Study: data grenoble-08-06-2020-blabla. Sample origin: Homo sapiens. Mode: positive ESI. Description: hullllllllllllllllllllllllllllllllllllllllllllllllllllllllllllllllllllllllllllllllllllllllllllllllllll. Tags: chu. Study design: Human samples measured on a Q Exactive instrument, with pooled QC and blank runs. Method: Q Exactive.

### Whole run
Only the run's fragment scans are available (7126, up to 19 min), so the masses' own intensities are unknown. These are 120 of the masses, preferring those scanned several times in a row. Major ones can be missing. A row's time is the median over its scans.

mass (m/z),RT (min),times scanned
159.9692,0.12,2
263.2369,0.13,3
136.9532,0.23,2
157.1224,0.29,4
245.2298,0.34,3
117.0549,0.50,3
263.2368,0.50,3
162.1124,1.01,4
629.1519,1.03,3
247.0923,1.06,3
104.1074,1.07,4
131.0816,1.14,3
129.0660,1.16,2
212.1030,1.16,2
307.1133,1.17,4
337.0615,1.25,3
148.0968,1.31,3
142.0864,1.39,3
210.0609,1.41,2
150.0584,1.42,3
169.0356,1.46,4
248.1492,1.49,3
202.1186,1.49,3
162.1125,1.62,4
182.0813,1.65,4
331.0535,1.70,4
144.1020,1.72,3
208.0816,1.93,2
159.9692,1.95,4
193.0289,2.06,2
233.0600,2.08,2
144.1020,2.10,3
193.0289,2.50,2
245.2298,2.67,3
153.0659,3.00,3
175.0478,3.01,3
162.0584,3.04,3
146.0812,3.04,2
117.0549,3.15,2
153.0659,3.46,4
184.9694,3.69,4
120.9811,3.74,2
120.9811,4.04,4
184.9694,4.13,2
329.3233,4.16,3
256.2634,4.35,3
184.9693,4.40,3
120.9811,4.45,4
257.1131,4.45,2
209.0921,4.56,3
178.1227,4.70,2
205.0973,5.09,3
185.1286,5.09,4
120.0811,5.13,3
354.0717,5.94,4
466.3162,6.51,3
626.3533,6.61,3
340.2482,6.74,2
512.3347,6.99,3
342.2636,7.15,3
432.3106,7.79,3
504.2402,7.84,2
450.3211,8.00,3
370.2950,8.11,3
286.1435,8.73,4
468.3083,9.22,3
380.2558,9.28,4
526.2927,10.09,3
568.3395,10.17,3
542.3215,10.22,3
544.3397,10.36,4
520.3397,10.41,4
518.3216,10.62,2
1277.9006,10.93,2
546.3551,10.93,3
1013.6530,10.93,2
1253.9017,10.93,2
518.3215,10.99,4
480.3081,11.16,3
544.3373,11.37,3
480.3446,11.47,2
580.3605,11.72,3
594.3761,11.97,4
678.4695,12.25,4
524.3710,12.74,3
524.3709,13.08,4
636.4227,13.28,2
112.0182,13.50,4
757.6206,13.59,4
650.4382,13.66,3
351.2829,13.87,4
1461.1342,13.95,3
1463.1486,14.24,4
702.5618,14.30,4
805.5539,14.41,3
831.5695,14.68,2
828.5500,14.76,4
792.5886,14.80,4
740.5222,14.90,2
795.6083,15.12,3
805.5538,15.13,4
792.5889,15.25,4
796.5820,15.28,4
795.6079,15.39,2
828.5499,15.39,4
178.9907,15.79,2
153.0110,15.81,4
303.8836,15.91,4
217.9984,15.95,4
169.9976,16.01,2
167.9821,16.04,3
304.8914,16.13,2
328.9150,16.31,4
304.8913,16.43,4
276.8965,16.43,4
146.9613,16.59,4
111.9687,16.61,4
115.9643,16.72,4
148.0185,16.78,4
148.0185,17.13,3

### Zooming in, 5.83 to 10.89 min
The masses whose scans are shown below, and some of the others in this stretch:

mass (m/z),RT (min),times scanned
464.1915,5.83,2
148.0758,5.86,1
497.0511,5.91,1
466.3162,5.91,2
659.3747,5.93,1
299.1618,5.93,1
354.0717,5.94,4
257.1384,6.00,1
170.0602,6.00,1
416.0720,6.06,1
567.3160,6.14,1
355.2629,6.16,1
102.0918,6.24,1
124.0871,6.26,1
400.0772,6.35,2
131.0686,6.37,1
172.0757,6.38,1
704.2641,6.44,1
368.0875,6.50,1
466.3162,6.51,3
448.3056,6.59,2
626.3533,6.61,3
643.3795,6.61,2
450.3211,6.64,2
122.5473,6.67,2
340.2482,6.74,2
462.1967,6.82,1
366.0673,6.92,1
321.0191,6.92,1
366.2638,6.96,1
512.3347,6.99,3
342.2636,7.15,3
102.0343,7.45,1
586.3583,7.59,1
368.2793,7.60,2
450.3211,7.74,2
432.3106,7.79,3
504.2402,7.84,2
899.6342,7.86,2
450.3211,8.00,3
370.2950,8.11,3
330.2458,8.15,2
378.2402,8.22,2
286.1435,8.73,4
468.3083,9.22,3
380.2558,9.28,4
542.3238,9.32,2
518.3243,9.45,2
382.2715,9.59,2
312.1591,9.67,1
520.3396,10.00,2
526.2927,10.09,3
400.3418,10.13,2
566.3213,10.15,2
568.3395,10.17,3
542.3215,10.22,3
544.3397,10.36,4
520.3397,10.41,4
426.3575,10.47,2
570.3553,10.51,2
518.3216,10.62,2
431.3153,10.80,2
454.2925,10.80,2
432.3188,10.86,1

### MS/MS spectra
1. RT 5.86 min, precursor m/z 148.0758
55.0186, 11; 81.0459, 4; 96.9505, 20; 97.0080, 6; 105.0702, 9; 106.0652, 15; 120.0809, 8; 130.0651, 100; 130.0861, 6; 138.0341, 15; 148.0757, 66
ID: C9H10NO+; most likely C9H9NO as [M+H]+. No structure assigned. (p = 0.72).
Peak formulas, by exact mass: 148.0757 C9H10NO+ precursor; 130.0651 C9H8N+; 120.0809 C8H10N+; 106.0652 C7H8N+; 105.0702 C8H9+; 55.0186 C3H3O+

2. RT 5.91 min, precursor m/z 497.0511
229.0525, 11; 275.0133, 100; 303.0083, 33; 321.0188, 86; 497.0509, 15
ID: Composition C21H19Cl2N2O8+; not identified further. (p = 0.99).
Peak formulas, by exact mass: 497.0509 C21H19Cl2N2O8+ precursor; 229.0525 C13H10ClN2+

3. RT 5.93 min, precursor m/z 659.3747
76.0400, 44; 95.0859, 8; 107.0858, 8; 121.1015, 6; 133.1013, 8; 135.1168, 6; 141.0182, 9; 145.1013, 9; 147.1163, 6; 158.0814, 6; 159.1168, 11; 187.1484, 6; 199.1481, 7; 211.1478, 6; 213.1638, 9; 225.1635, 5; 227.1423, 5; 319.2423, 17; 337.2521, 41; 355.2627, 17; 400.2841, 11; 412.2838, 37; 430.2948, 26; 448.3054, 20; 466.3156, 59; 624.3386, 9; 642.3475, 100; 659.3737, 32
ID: Composition C32H55N2O12+; not identified further. (p = 0.98). Class: Steroids and steroid derivatives.
Peak formulas, by exact mass: 659.3737 C32H55N2O12+ precursor; 624.3386 C32H50NO11+; 412.2838 C23H40O6+•; 319.2423 C24H31+; 213.1638 C16H21+; 211.1478 C16H19+; 199.1481 C15H19+; 187.1484 C14H19+; 159.1168 C12H15+; 158.0814 C7H12NO3+; 145.1013 C11H13+; 141.0182 C6H5O4+; 135.1168 C10H15+; 133.1013 C10H13+; 121.1015 C9H13+; 107.0858 C8H11+; 95.0859 C7H11+; 76.0400 C2H6NO2+

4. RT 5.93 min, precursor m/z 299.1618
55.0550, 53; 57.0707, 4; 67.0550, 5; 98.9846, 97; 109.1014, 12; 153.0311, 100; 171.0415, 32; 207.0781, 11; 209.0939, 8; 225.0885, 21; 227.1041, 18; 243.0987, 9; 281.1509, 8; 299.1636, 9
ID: C12H28O6P+; most likely C12H27O6P as [M+H]+. No structure assigned. (p = 0.78). Class: Organic phosphoric acids and derivatives.
Candidates for C12H27O6P [M+H]+, with the chance of each: butyl bis(3-hydroxybutyl) phosphate, CCCCOP(=O)(OCCC(C)O)OCCC(C)O (16%); CCCCOP(=O)(OCC(O)CC)OCC(O)CC (in silico) (5%); other (79%)
Peak formulas, by exact mass: 299.1636 C12H28O6P+ precursor; 227.1041 C8H20O5P+; 225.0885 C8H18O5P+; 209.0939 C8H18O4P+; 171.0415 C4H12O5P+; 153.0311 C4H10O4P+; 109.1014 C8H13+; 98.9846 H4O4P+; 67.0550 C5H7+; 57.0707 C4H9+; 55.0550 C4H7+

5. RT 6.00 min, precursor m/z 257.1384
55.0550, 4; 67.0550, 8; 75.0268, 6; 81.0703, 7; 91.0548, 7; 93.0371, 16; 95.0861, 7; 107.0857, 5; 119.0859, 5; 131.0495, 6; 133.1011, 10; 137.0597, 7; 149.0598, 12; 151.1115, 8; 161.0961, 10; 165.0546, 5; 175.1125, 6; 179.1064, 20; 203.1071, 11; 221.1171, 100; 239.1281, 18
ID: C13H21O5+; most likely C13H20O5 as [M+H]+. No structure assigned. (p = 0.86).
Peak formulas, by exact mass: 239.1281 C13H19O4+; 221.1171 C13H17O3+; 203.1071 C13H15O2+; 179.1064 C11H15O2+; 175.1125 C12H15O+; 161.0961 C11H13O+; 151.1115 C10H15O+; 137.0597 C8H9O2+; 133.1011 C10H13+; 131.0495 C9H7O+; 119.0859 C9H11+; 107.0857 C8H11+; 95.0861 C7H11+; 91.0548 C7H7+; 81.0703 C6H9+; 67.0550 C5H7+; 55.0550 C4H7+

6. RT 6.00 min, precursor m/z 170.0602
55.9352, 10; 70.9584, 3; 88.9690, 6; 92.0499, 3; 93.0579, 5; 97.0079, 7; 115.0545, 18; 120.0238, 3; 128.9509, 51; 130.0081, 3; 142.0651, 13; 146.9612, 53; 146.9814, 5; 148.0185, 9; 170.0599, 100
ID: Composition C11H8NO+; not identified further.

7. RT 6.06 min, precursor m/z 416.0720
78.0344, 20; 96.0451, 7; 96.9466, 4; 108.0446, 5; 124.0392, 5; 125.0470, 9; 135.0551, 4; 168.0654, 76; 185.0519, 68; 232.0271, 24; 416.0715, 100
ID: Best ion formula, uncertain: C16H16F2N3O6S+. (p = 0.83). Class: Benzimidazoles.
Peak formulas, by exact mass: 416.0715 C16H16F2N3O6S+ precursor; 135.0551 C7H7N2O+; 125.0470 C6H7NO2+•; 124.0392 C6H6NO2+; 108.0446 C6H6NO+

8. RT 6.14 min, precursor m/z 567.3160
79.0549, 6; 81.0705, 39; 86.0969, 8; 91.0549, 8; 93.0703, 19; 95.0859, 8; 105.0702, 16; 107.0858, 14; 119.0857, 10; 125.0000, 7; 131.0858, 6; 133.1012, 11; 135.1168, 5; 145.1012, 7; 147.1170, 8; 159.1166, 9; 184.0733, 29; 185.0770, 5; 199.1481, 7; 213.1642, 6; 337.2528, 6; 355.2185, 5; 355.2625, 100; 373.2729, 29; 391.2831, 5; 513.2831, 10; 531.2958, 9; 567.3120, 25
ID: Composition C30H47O10+; not identified further. This ion alone may not settle the call.

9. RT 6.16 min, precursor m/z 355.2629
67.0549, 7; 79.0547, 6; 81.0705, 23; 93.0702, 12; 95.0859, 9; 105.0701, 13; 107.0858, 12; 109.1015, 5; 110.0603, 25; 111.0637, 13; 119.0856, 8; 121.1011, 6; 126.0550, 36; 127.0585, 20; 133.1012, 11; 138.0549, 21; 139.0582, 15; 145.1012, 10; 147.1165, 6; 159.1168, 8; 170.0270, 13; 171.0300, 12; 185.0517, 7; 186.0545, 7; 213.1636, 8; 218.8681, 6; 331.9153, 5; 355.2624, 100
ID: Composition C24H35O2+; not identified further. This scan alone may not settle the call.

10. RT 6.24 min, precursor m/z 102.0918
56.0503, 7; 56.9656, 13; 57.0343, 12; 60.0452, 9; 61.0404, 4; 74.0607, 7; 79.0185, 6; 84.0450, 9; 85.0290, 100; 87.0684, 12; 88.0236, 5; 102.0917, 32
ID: Best ion formula, uncertain: C5H12NO+. Much of the strong signal is not assigned to this ion.

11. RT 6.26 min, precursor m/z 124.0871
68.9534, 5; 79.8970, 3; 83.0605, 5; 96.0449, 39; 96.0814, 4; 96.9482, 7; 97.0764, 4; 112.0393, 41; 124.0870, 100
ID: Best ion formula, uncertain: C6H10N3+. This spectrum alone may not be enough to confirm it.

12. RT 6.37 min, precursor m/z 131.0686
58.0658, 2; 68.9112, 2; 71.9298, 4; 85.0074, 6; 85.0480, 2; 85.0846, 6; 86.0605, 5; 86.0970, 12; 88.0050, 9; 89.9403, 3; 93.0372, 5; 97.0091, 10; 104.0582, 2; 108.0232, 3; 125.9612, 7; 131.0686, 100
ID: Precursor loses HCN to 104.0582. Fragments with one fitting formula: 86.0605 C4H8NO+, 58.0658 C3H8N+.

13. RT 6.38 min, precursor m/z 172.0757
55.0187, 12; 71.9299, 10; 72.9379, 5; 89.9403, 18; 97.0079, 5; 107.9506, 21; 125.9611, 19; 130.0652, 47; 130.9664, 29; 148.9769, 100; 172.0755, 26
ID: [M+H-H2O]+ of C11H11NO2; best candidate, uncertain: Indole-3-propionic acid, O=C(O)CCc1c[nH]c2ccccc12. Much of the strong signal is not assigned to this ion.

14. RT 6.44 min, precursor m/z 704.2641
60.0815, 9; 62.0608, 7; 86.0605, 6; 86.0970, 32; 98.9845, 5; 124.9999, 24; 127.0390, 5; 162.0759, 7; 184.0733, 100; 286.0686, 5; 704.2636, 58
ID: Fragments with one fitting formula: 127.0390 C6H7O3+, 86.0970 C5H12N+, 86.0605 C4H8NO+.

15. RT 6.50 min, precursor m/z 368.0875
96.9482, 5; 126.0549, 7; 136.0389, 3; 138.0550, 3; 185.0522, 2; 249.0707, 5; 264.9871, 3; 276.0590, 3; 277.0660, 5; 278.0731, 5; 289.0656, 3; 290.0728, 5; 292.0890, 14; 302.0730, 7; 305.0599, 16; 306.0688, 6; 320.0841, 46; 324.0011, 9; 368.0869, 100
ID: Fragments with one fitting formula: 138.0550 C7H8NO2+, 126.0549 C6H8NO2+.

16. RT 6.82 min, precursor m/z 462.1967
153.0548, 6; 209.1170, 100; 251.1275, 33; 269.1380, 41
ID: C20H32NO11+; most likely C20H28O11 as [M+NH4]+. No structure assigned. (p = 0.97).
Peak formulas, by exact mass: 209.1170 C12H17O3+; 153.0548 C8H9O3+

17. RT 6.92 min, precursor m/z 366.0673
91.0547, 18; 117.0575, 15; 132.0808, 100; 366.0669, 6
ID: C16H16ClN3O3S, seen as [M+H]+. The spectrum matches Indapamide, CC1Cc2ccccc2N1NC(=O)c1ccc(Cl)c(S(N)(=O)=O)c1 (MSI level 2). Class: Benzenoids > Benzene and substituted derivatives.
Peak formulas, by exact mass: 366.0669 C16H17ClN3O3S+ precursor; 132.0808 C9H10N+ (*N1c2ccccc2CC1C); 117.0575 C8H7N+•; 91.0547 C7H7+ benzyl/tropylium

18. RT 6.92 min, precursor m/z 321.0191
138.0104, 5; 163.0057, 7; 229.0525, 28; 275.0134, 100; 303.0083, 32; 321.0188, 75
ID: [M+H]+ of C15H10Cl2N2O2, probably lorazepam, O=C1Nc2ccc(Cl)cc2C(c2ccccc2Cl)=NC1O.

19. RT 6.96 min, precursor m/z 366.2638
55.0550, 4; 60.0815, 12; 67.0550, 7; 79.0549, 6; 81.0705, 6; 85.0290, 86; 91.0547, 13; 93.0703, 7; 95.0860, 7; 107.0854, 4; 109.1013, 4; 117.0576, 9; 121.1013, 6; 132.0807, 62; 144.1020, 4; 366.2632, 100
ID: Composition C21H36NO4+; not identified further. (p = 1.00). Class: Fatty Acyls.
Peak formulas, by exact mass: 366.2632 C21H36NO4+ precursor; 144.1020 C7H14NO2+; 132.0807 C9H10N+; 121.1013 C9H13+; 117.0576 C8H7N+•; 109.1013 C8H13+; 107.0854 C8H11+; 95.0860 C7H11+; 93.0703 C7H9+; 91.0547 C7H7+; 85.0290 C4H5O2+; 81.0705 C6H9+; 79.0549 C6H7+; 67.0550 C5H7+; 60.0815 C3H10N+; 55.0550 C4H7+

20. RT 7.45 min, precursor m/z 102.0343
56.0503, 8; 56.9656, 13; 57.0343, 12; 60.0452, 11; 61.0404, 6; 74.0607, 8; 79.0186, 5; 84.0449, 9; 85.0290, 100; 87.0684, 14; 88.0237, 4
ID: No confident match or formula.

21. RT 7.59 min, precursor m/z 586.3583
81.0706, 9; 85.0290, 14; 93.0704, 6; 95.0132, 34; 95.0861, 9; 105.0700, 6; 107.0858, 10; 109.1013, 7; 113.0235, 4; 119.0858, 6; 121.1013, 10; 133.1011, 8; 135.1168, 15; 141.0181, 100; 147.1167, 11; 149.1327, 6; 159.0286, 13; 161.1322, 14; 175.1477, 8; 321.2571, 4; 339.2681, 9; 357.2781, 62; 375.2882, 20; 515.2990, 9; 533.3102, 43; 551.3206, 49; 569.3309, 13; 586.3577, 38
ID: C30H52NO10+; most likely C30H48O10 as [M+NH4]+. No structure assigned. (p = 0.99). Class: Steroids and steroid derivatives.
Candidates for C30H48O10 [M+NH4]+, with the chance of each: chenodeoxycholoyl-24-O-(beta-glucuronate), CC(CCC(=O)OC1OC(C(=O)O)C(O)C(O)C1O)C1CCC2C3C(O)CC4CC(O)CCC4(C)C3CCC12C (13%); CC(CCC(=O)O)C1CCC2C3C(O)CC4CC(OC(=O)C(O)C(O)C(O)C(O)C=O)CCC4(C)C3CCC12C (in silico) (5%); hyodeoxycholate 6-O-(beta-glucuronate), CC(CCC(=O)O)C1CCC2C3CC(OC4OC(C(=O)O)C(O)C(O)C4O)C4CC(O)CCC4(C)C3CCC12C (4%); hyodeoxycholoyl-24-O-(beta-glucuronate), CC(CCC(=O)OC1OC(C(=O)O)C(O)C(O)C1O)C1CCC2C3CC(O)C4CC(O)CCC4(C)C3CCC12C (3%); other (75%)
Peak formulas, by exact mass: 586.3577 C30H52NO10+ precursor; 175.1477 C13H19+; 161.1322 C12H17+; 159.0286 C6H7O5+; 149.1327 C11H17+; 147.1167 C11H15+; 141.0181 C6H5O4+; 135.1168 C10H15+; 133.1011 C10H13+; 121.1013 C9H13+; 119.0858 C9H11+; 113.0235 C5H5O3+; 109.1013 C8H13+; 107.0858 C8H11+; 105.0700 C8H9+; 95.0861 C7H11+; 95.0132 C5H3O2+; 93.0704 C7H9+; 85.0290 C4H5O2+; 81.0706 C6H9+

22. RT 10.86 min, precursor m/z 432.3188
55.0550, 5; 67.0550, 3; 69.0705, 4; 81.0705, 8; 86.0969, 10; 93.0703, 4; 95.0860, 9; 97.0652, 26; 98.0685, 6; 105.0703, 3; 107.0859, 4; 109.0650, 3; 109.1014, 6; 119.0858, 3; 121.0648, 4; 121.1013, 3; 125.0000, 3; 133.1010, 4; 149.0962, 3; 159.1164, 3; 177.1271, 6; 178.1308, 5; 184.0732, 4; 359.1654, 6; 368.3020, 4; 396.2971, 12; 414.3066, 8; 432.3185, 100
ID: Fragments with one fitting formula: 149.0962 C10H13O+, 121.1013 C9H13+, 121.0648 C8H9O+, 119.0858 C9H11+, 109.1014 C8H13+, 109.0650 C7H9O+, 107.0859 C8H11+, 105.0703 C8H9+, 97.0652 C6H9O+, 95.0860 C7H11+, 93.0703 C7H9+, 86.0969 C5H12N+, 81.0705 C6H9+, 69.0705 C5H9+, 67.0550 C5H7+.

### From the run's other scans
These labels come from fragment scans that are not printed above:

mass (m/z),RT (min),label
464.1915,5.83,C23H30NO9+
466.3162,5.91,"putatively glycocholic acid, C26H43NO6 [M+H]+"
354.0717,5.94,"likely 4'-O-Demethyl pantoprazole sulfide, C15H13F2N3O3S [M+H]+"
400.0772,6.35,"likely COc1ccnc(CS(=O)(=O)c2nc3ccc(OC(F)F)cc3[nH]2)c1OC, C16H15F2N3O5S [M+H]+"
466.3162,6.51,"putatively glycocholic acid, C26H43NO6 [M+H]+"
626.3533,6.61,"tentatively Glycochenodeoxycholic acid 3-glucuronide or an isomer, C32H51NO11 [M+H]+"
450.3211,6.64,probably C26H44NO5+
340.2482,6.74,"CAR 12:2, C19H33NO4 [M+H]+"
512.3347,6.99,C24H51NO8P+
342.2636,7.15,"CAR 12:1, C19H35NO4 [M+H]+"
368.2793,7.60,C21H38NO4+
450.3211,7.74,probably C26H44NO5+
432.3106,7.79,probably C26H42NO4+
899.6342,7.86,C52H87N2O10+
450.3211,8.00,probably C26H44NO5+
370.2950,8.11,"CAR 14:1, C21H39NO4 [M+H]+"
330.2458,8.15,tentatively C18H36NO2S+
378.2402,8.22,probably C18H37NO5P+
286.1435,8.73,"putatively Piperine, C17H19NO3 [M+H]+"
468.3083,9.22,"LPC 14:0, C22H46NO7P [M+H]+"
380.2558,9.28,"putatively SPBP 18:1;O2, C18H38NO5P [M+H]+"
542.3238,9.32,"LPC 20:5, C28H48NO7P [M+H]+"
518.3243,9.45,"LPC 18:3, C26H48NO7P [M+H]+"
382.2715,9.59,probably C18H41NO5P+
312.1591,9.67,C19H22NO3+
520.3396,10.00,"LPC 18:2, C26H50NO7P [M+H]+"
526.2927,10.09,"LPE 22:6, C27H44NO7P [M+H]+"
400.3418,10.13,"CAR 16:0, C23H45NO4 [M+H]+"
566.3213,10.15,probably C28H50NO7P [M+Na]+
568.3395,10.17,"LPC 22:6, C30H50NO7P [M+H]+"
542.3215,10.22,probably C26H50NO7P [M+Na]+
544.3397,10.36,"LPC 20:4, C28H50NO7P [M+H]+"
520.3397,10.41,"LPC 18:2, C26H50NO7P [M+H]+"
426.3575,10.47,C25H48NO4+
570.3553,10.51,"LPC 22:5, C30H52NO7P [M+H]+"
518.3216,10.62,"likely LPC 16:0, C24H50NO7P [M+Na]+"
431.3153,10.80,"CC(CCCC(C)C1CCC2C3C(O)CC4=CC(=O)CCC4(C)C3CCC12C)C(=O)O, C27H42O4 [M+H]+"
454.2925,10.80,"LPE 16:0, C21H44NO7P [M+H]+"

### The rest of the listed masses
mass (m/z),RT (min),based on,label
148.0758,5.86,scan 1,probably C9H9NO [M+H]+
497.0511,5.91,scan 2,C21H19Cl2N2O8+
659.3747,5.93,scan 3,C32H55N2O12+
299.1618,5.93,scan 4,probably C12H27O6P [M+H]+
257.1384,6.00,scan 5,probably C13H20O5 [M+H]+
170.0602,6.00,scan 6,probably C11H8NO+
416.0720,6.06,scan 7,tentatively C16H16F2N3O6S+
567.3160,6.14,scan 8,probably C30H47O10+
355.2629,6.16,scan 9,probably C24H35O2+
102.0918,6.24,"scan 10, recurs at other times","tentatively C5H12NO+ (the spectrum may be mixed) (perhaps background, or a peak's tail)"
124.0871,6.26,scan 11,tentatively C6H10N3+
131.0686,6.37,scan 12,unassigned
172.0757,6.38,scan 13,"tentatively Indole-3-propionic acid, C11H11NO2 [M+H-H2O]+ (the spectrum may be mixed)"
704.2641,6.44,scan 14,unassigned
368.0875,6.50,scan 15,unassigned
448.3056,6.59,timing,probably [M+H-H2O]+ of the molecule that gives 466.3162 (putatively glycocholic acid)
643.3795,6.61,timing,probably [M+NH4]+ of the molecule that gives 626.3533 (tentatively Glycochenodeoxycholic acid 3-glucuronide or an isomer)
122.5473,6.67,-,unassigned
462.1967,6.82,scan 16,probably C20H28O11 [M+NH4]+
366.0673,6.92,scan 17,"putatively Indapamide, C16H16ClN3O3S [M+H]+"
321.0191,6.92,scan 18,"likely lorazepam, C15H10Cl2N2O2 [M+H]+"
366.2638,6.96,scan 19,C21H36NO4+
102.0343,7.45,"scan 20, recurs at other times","unassigned (perhaps background, or a peak's tail)"
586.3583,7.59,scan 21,probably C30H48O10 [M+NH4]+
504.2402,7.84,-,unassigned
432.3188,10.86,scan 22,unassigned

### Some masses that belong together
- At 6.51 min, 2 masses probably come from one molecule, putatively glycocholic acid (C26H43NO6): 466.3162 [M+H]+ and 448.3056 [M+H-H2O]+.
- At 6.61 min, 2 masses probably come from one molecule, tentatively Glycochenodeoxycholic acid 3-glucuronide or an isomer (C32H51NO11): 626.3533 [M+H]+ and 643.3795 [M+NH4]+.